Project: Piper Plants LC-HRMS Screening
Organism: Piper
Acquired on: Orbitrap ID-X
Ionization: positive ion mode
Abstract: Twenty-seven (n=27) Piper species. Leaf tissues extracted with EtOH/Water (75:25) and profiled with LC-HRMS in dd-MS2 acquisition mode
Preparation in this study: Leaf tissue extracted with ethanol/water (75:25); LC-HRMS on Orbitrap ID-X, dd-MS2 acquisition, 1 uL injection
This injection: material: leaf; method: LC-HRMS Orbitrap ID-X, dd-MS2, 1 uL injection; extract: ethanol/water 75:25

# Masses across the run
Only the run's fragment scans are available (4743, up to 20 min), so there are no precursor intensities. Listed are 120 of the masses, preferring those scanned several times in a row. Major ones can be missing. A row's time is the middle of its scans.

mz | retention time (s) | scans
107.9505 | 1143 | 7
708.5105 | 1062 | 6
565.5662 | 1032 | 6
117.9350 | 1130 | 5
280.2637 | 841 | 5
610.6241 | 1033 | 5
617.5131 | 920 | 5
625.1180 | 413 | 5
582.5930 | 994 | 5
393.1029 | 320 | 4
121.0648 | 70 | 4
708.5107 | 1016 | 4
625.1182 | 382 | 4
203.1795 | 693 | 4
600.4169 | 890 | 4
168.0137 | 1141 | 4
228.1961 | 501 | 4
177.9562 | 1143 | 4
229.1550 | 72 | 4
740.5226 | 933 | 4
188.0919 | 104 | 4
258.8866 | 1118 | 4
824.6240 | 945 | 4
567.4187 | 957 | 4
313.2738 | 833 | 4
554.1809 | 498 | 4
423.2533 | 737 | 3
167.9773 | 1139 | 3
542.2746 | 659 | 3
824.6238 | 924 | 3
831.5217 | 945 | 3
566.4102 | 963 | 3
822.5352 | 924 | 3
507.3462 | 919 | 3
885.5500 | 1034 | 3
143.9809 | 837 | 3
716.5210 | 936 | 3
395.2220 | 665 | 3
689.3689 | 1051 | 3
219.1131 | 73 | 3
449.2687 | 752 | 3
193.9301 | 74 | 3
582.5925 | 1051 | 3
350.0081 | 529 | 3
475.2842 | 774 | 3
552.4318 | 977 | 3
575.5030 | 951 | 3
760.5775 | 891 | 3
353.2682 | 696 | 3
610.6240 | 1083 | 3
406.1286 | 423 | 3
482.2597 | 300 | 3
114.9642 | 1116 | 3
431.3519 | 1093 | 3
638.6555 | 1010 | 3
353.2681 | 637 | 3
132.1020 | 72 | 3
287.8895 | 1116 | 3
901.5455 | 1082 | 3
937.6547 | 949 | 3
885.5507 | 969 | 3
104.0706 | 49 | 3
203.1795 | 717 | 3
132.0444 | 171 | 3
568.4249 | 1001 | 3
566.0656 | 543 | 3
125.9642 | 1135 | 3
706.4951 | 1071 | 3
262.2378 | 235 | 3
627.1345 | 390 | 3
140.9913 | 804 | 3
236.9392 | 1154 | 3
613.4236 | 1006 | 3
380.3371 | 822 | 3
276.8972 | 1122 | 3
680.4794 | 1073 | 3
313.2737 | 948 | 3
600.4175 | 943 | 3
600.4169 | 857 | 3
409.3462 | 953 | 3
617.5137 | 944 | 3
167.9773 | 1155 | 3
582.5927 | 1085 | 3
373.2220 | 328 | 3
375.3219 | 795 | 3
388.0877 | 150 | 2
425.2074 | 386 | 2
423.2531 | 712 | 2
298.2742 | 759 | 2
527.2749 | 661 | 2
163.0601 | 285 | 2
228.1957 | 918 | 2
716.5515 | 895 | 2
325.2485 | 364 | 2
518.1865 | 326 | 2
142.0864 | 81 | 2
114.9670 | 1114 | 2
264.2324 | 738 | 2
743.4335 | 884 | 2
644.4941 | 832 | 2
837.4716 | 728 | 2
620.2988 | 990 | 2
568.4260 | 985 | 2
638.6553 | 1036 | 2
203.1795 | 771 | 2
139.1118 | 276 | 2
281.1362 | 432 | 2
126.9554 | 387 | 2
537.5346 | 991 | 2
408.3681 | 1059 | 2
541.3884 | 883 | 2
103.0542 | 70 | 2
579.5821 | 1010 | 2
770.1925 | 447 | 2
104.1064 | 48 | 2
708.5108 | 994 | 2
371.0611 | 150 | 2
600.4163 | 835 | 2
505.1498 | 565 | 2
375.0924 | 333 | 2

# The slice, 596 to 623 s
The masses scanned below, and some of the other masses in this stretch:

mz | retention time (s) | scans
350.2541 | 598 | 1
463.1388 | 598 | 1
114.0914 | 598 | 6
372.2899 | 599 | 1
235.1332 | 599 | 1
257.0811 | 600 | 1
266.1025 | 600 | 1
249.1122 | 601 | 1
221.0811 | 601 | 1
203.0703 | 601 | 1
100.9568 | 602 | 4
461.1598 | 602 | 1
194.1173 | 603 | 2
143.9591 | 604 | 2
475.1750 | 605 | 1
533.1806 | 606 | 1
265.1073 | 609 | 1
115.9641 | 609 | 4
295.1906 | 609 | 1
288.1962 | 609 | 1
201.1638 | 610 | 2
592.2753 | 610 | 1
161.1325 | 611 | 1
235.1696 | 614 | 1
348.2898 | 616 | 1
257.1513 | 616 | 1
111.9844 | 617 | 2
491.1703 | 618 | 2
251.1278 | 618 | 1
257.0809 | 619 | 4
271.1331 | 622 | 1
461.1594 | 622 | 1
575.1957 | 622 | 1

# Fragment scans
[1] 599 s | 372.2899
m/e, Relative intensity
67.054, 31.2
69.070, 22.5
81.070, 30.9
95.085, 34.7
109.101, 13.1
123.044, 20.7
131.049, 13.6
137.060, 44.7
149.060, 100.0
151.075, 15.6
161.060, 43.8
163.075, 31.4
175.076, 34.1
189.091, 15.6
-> Ion formula probably C24H38NO2+.
Peak formulas, by exact mass:
  67.054: C5H7+
  69.070: C5H9+
  81.070: C6H9+
  95.085: C7H11+
  109.101: C8H13+
  123.044: C7H7O2+
  131.049: C9H7O+
  137.060: C8H9O2+
  149.060: C9H9O2+
  151.075: C9H11O2+
  161.060: C10H9O2+
  163.075: C10H11O2+
  175.076: C11H11O2+ (loss of C13H27N)
  189.091: C12H13O2+ (loss of C12H25N)

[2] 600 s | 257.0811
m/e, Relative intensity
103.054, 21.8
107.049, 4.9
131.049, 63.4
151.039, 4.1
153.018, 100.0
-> Pinocembrin, C15H12O4, [M+H]+, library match (level 2). SMILES O=C1CC(c2ccccc2)Oc2cc(O)cc(O)c21. (Flavonoids).
Peak formulas, by exact mass:
  103.054: C8H7+ (loss of C7H6O4)
  107.049: C7H7O+ (loss of C8H6O3)
  131.049: C9H7O+ (loss of C6H6O3)
  151.039: C8H7O3+ (loss of C7H6O)
  153.018: C7H5O4+ (loss of C8H8)

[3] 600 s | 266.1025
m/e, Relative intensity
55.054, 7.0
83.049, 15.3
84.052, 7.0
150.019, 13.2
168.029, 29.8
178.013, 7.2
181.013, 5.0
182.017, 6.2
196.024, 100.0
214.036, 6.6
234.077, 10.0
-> Ion formula probably C13H16NO5+.
Peak formulas, by exact mass:
  55.054: C4H7+
  83.049: C5H7O+ (loss of C8H9NO4)
  150.019: C7H4NO3+ (loss of C6H12O2)
  168.029: C7H6NO4+ (loss of C6H10O)
  181.013: C8H5O5+ (loss of C5H11N)
  196.024: C8H6NO5+ (loss of C5H10)

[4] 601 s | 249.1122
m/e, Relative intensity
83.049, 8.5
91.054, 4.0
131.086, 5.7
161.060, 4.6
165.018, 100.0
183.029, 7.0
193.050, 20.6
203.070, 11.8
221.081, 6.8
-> Ion formula C14H17O4+; adduct and structure open.
Peak formulas, by exact mass:
  83.049: C5H7O+ (loss of C9H10O3)
  91.054: C7H7+ (loss of C7H10O4)
  131.086: C10H11+ (loss of C4H6O4)
  161.060: C10H9O2+ (loss of C4H8O2)
  165.018: C8H5O4+ (loss of C6H12)
  193.050: C10H9O4+ (loss of C4H8)
  203.070: C12H11O3+ (loss of C2H6O)
  221.081: C12H13O4+ (loss of C2H4)

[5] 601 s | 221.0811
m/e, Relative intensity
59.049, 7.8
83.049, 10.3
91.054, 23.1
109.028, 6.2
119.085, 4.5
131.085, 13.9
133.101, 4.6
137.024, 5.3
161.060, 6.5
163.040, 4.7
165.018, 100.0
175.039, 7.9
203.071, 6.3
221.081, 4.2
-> Ion formula C12H13O4+; adduct and structure open.
Peak formulas, by exact mass:
  59.049: C3H7O+ (loss of C9H6O3)
  83.049: C5H7O+ (loss of C7H6O3)
  91.054: C7H7+ (loss of C5H6O4)
  109.028: C6H5O2+ (loss of C6H8O2)
  119.085: C9H11+ (loss of C3H2O4)
  131.085: C10H11+ (loss of C2H2O4)
  133.101: C10H13+ (loss of C2O4)
  137.024: C7H5O3+ (loss of C5H8O)
  161.060: C10H9O2+ (loss of C2H4O2)
  165.018: C8H5O4+ (loss of C4H8)
  175.039: C10H7O3+ (loss of C2H6O)
  203.071: C12H11O3+ (loss of H2O)
  221.081: precursor

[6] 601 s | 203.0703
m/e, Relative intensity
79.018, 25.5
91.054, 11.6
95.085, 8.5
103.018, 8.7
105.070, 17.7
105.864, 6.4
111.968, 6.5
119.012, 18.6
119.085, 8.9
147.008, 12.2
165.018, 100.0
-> Ion formula probably C12H11O3+. Much of the strong signal is not assigned to this ion.

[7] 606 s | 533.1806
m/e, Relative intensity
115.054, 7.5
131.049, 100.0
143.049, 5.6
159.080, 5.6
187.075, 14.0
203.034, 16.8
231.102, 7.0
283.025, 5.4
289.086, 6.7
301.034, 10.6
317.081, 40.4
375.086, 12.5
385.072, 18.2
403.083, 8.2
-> Ion formula probably C30H29O9+.
Peak formulas, by exact mass:
  115.054: C9H7+
  131.049: C9H7O+
  143.049: C10H7O+
  159.080: C11H11O+
  187.075: C12H11O2+
  203.034: C11H7O4+
  231.102: C14H15O3+
  289.086: C19H13O3+
  301.034: C15H9O7+
  317.081: C20H13O4+
  375.086: C22H15O6+ (loss of C8H14O3)

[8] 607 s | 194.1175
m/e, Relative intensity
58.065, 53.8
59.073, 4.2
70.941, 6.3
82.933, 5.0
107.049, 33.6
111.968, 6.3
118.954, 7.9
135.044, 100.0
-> Tentatively (4-carboxyphenyl)methyl-trimethylazanium, C[N+](C)(C)Cc1ccc(C(=O)O)cc1 or a related isomer (C11H16NO2, [M]+).
Structure candidates for C11H16NO2 [M]+, most likely first:
  (4-carboxyphenyl)methyl-trimethylazanium, C[N+](C)(C)Cc1ccc(C(=O)O)cc1: 48%
  (3-carboxyphenyl)methyl-trimethylazanium, C[N+](C)(C)Cc1cccc(C(=O)O)c1: 6%
  other: 46%
Peak formulas, by exact mass:
  58.065: C3H8N+ (loss of C8H8O2)
  107.049: C7H7O+ (loss of C4H9NO)
  135.044: C8H7O2+ (loss of C3H9N)

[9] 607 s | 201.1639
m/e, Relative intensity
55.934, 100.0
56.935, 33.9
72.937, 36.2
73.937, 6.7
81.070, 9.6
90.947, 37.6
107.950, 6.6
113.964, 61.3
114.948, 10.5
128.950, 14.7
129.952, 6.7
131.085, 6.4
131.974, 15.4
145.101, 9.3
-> Ion formula probably C15H21+. Much of the strong signal is not assigned to this ion.

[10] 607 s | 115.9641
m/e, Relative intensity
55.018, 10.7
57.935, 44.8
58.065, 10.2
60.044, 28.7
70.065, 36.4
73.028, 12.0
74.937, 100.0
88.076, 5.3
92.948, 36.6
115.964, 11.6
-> Reads as nickel adduct ion (NiC2H4NO+).

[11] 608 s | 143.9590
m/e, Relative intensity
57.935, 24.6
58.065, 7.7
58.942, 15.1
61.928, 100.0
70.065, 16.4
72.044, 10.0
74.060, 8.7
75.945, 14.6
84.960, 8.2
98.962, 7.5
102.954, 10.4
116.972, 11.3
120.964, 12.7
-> Likely inorganic or metal-containing ion.

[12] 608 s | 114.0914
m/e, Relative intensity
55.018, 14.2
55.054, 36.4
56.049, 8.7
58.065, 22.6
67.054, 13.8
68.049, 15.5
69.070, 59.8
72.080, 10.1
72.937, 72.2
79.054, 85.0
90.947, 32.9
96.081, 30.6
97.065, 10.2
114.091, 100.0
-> Ion C6H12NO+, likely [M+H]+ of C6H11NO; structure open.
Structure candidates, most likely first:
  Caprolactam, OC1=NCCCCC1 as [M+H]+: 12%
  Aminocaproic acid, NCCCCCC(=O)O as [M+H-H2O]+: 4%
  Leucine, CC(C)CC(N)C(=O)O as [M+H-H2O]+: 4%
  3-iminohexan-2-one, CCCC(=N)C(C)=O as [M+H]+: 3%
  other: 77%
Peak formulas, by exact mass:
  55.018: C3H3O+ (loss of C3H9N)
  55.054: C4H7+ (loss of C2H5NO)
  56.049: C3H6N+ (loss of C3H6O)
  58.065: C3H8N+ (loss of C3H4O)
  67.054: C5H7+ (loss of CH5NO)
  68.049: C4H6N+ (loss of C2H6O)
  69.070: C5H9+ (loss of CH3NO)
  72.080: C4H10N+ (loss of C2H2O)
  79.054: C6H7+ (loss of H2O + NH3)
  96.081: C6H10N+ (loss of H2O)
  97.065: C6H9O+ (loss of NH3)
  114.091: precursor

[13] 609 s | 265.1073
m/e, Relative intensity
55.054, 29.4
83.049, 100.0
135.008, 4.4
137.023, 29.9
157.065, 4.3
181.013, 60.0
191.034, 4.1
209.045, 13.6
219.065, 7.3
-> Ion formula C14H17O5+; adduct and structure open.
Peak formulas, by exact mass:
  55.054: C4H7+
  83.049: C5H7O+ (loss of C9H10O4)
  137.023: C7H5O3+ (loss of C7H12O2)
  157.065: C11H9O+ (loss of C3H8O4)
  181.013: C8H5O5+ (loss of C6H12)
  191.034: C10H7O4+ (loss of C4H10O)
  209.045: C10H9O5+ (loss of C4H8)
  219.065: C12H11O4+ (loss of C2H6O)

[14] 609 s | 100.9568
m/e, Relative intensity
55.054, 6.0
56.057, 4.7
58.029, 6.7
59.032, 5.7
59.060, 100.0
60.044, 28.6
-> No annotation.

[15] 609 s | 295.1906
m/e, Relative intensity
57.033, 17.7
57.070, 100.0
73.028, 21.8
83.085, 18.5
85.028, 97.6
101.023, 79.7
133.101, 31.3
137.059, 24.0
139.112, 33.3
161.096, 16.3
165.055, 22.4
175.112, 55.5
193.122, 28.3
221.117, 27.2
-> Ion C17H27O4+, likely [M+H]+ of C17H26O4; structure open.
Peak formulas, by exact mass:
  57.033: C3H5O+
  57.070: C4H9+
  73.028: C3H5O2+
  83.085: C6H11+
  85.028: C4H5O2+
  101.023: C4H5O3+ (loss of C13H22O)
  133.101: C10H13+ (loss of C7H14O4)
  137.059: C8H9O2+ (loss of C9H18O2)
  139.112: C9H15O+ (loss of C8H12O3)
  161.096: C11H13O+ (loss of C6H14O3)
  165.055: C9H9O3+ (loss of C8H18O)
  175.112: C12H15O+ (loss of C5H12O3)
  193.122: C12H17O2+ (loss of C5H10O2)
  221.117: C13H17O3+ (loss of C4H10O)

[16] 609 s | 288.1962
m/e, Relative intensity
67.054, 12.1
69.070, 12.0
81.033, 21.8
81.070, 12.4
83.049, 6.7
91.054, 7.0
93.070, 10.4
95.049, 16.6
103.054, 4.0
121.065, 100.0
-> Ion formula C18H26NO2+; adduct and structure open. Likely class: Phenols.
Peak formulas, by exact mass:
  67.054: C5H7+
  69.070: C5H9+
  81.033: C5H5O+
  81.070: C6H9+
  83.049: C5H7O+
  91.054: C7H7+ (loss of C11H19NO2)
  93.070: C7H9+ (loss of C11H17NO2)
  95.049: C6H7O+ (loss of C12H19NO)
  103.054: C8H7+ (loss of C10H19NO2)
  121.065: C8H9O+ (loss of C10H17NO)

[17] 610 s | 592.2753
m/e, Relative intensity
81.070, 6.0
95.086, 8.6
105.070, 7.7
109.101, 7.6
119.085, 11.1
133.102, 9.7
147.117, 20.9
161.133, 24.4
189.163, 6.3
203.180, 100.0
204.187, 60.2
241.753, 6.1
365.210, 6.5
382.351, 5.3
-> Ion formula probably C30H42NO11+.
Peak formulas, by exact mass:
  81.070: C6H9+
  95.086: C7H11+
  105.070: C8H9+
  109.101: C8H13+
  119.085: C9H11+
  133.102: C10H13+
  147.117: C11H15+
  161.133: C12H17+
  189.163: C14H21+
  203.180: C15H23+
  204.187: C15H24+•
  365.210: C24H29O3+

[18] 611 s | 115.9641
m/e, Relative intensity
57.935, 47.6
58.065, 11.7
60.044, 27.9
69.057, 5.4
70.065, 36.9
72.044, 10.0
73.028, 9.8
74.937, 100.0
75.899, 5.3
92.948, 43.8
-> Reads as nickel adduct ion (NiC2H4NO+).

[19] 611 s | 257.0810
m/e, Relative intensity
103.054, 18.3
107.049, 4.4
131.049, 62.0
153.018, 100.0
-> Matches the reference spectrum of Pinocembrin. Formula C15H12O4, ion [M+H]+, structure O=C1CC(c2ccccc2)Oc2cc(O)cc(O)c21. Class: Phenylpropanoids and polyketides / Flavonoids.
Peak formulas, by exact mass:
  103.054: C8H7+ (loss of C7H6O4)
  107.049: C7H7O+ (loss of C8H6O3)
  131.049: C9H7O+ (loss of C6H6O3)
  153.018: C7H5O4+ (loss of C8H8)

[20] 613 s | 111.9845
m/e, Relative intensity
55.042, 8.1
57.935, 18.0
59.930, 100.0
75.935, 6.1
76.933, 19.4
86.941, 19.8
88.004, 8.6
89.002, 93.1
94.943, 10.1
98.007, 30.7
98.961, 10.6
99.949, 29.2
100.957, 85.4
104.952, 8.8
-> Likely inorganic or metal-containing ion.

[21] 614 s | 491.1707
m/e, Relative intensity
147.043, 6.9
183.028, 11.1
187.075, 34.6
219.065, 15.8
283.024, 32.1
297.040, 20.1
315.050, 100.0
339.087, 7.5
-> Ranked ion formulas (unconfirmed): C28H27O8+, score 0.81. Under C28H27O8+: peaks explained: 339.087 C19H15O6+, 315.050 C16H11O7+, 297.040 C16H9O6+, 219.065 C12H11O4+, 187.075 C12H11O2+, 183.028 C8H7O5+, 147.043 C9H7O2+.

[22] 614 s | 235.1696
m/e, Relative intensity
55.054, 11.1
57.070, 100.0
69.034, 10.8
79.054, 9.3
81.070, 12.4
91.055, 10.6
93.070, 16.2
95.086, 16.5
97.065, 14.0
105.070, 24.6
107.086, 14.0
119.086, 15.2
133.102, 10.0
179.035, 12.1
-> Ion C15H23O2+, likely [M+H]+ of C15H22O2; structure open.
Peak formulas, by exact mass:
  55.054: C4H7+ (loss of C11H16O2)
  57.070: C4H9+ (loss of C11H14O2)
  69.034: C4H5O+ (loss of C11H18O)
  79.054: C6H7+ (loss of C9H16O2)
  81.070: C6H9+ (loss of C9H14O2)
  91.055: C7H7+ (loss of C8H16O2)
  93.070: C7H9+ (loss of C8H14O2)
  95.086: C7H11+ (loss of C8H12O2)
  97.065: C6H9O+ (loss of C9H14O)
  105.070: C8H9+ (loss of C7H14O2)
  107.086: C8H11+ (loss of C7H12O2)
  119.086: C9H11+ (loss of C6H12O2)

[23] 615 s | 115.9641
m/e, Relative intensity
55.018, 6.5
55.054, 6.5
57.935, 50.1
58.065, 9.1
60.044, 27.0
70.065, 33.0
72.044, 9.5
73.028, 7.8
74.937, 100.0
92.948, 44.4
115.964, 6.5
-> Reads as nickel adduct ion (NiC2H4NO+).

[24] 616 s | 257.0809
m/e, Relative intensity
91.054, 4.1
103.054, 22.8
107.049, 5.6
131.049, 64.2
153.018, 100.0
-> [M+H]+ of Pinocembrin (C15H12O4); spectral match. C1C(=O)c2c(O)cc(O)cc2OC1c1ccccc1. Belongs to Phenylpropanoids and polyketides / Flavonoids.
Peak formulas, by exact mass:
  91.054: C7H7+ benzyl/tropylium
  103.054: C8H7+ (loss of C7H6O4)
  107.049: C7H7O+ (loss of C8H6O3)
  131.049: C9H7O+ (loss of C6H6O3)
  153.018: C7H5O4+ (loss of C8H8)

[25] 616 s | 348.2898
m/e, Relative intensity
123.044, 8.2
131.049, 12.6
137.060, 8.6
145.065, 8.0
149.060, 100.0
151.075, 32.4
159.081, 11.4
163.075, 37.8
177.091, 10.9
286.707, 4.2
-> Ion formula C22H38NO2+; adduct and structure open. Likely class: Carboxylic acids and derivatives.
Peak formulas, by exact mass:
  123.044: C7H7O2+
  131.049: C9H7O+
  137.060: C8H9O2+
  145.065: C10H9O+
  149.060: C9H9O2+ (loss of C13H29N)
  151.075: C9H11O2+ (loss of C13H27N)
  159.081: C11H11O+
  163.075: C10H11O2+ (loss of C12H27N)
  177.091: C11H13O2+ (loss of C11H25N)

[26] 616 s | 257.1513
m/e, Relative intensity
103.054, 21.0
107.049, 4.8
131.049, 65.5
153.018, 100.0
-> Appears at about the same time as scan 22, and together they fit one molecule, C15H22O2, as [M+H]+ there and [M+Na]+ here. The ion is then C15H22NaO2+.

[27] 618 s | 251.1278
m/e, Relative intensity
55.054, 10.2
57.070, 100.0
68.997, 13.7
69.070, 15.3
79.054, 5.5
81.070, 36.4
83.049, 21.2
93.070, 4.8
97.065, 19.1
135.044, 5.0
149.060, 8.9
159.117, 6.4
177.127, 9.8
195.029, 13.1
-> Ion C14H19O4+, likely [M+H]+ of C14H18O4; structure open.
Structure candidates for C14H18O4 [M+H]+, most likely first:
  3,6-ditert-butylfuro[3,2-b]furan-2,5-dione, CC(C)(C)C1=C2OC(=O)C(C(C)(C)C)=C2OC1=O: 10%
  1,4-ditert-butylfuro[3,4-c]furan-3,6-dione, CC(C)(C)C1=C2C(=O)OC(C(C)(C)C)=C2C(=O)O1: 7%
  C=CC1(C)COC(=O)C12OC(C(C)CC)=CC2=O: 6%
  other: 77%
Peak formulas, by exact mass:
  55.054: C4H7+ (loss of C10H12O4)
  57.070: C4H9+ (loss of C10H10O4)
  68.997: C3HO2+ (loss of C11H18O2)
  69.070: C5H9+ (loss of C9H10O4)
  79.054: C6H7+ (loss of C8H12O4)
  81.070: C6H9+ (loss of C8H10O4)
  83.049: C5H7O+ (loss of C9H12O3)
  93.070: C7H9+ (loss of C7H10O4)
  97.065: C6H9O+ (loss of C8H10O3)
  135.044: C8H7O2+ (loss of C6H12O2)
  149.060: C9H9O2+ (loss of C5H10O2)
  159.117: C12H15+ (loss of C2H4O4)
  177.127: C12H17O+ (loss of C2H2O3)

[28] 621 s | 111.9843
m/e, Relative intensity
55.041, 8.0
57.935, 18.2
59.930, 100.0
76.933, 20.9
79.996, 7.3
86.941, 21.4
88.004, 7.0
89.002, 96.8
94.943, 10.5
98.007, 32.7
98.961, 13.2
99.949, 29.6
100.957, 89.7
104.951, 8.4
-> Likely inorganic or metal-containing ion.

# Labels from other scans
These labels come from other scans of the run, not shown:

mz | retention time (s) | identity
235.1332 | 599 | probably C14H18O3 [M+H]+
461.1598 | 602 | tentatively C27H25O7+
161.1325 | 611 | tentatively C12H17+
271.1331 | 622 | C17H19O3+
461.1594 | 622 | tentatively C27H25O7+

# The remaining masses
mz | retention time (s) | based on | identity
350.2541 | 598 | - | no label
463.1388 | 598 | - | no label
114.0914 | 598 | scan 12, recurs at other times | probably C6H11NO [M+H]+ (perhaps background, or a peak's tail)
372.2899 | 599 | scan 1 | tentatively C24H38NO2+
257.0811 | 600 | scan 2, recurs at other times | putatively Pinocembrin, C15H12O4 [M+H]+ (perhaps background, or a peak's tail)
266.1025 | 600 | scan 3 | tentatively C13H16NO5+
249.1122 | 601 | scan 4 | C14H17O4+
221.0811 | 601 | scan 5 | C12H13O4+
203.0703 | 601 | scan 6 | tentatively C12H11O3+ (the spectrum may be mixed)
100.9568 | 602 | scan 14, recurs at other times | no label (perhaps background, or a peak's tail)
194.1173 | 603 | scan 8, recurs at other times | tentatively (4-carboxyphenyl)methyl-trimethylazanium or an isomer, C11H16NO2 [M]+, usually a lab contaminant (perhaps background, or a peak's tail)
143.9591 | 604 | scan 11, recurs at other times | probably an inorganic or metal-containing ion (perhaps background, or a peak's tail)
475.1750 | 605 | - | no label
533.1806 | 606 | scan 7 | tentatively C30H29O9+
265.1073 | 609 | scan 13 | C14H17O5+
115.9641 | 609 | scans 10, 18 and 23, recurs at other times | probably a nickel adduct ion (perhaps background, or a peak's tail)
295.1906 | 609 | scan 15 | probably C17H26O4 [M+H]+
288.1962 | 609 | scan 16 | C18H26NO2+
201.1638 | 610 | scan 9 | tentatively C15H21+ (the spectrum may be mixed)
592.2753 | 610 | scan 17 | tentatively C30H42NO11+
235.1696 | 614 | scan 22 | probably C15H22O2 [M+H]+
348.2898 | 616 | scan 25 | C22H38NO2+
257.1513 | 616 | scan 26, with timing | probably [M+Na]+ of the molecule that gives 235.1696 (C15H22O2)
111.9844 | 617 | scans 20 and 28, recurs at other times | probably an inorganic or metal-containing ion (perhaps background, or a peak's tail)
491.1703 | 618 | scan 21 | no label
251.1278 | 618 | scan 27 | probably C14H18O4 [M+H]+
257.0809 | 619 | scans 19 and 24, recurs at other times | putatively Pinocembrin, C15H12O4 [M+H]+ (perhaps background, or a peak's tail)
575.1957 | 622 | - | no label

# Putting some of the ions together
- At 614 s, 2 masses probably come from one molecule, C15H22O2: 235.1696 [M+H]+ and 257.1513 [M+Na]+.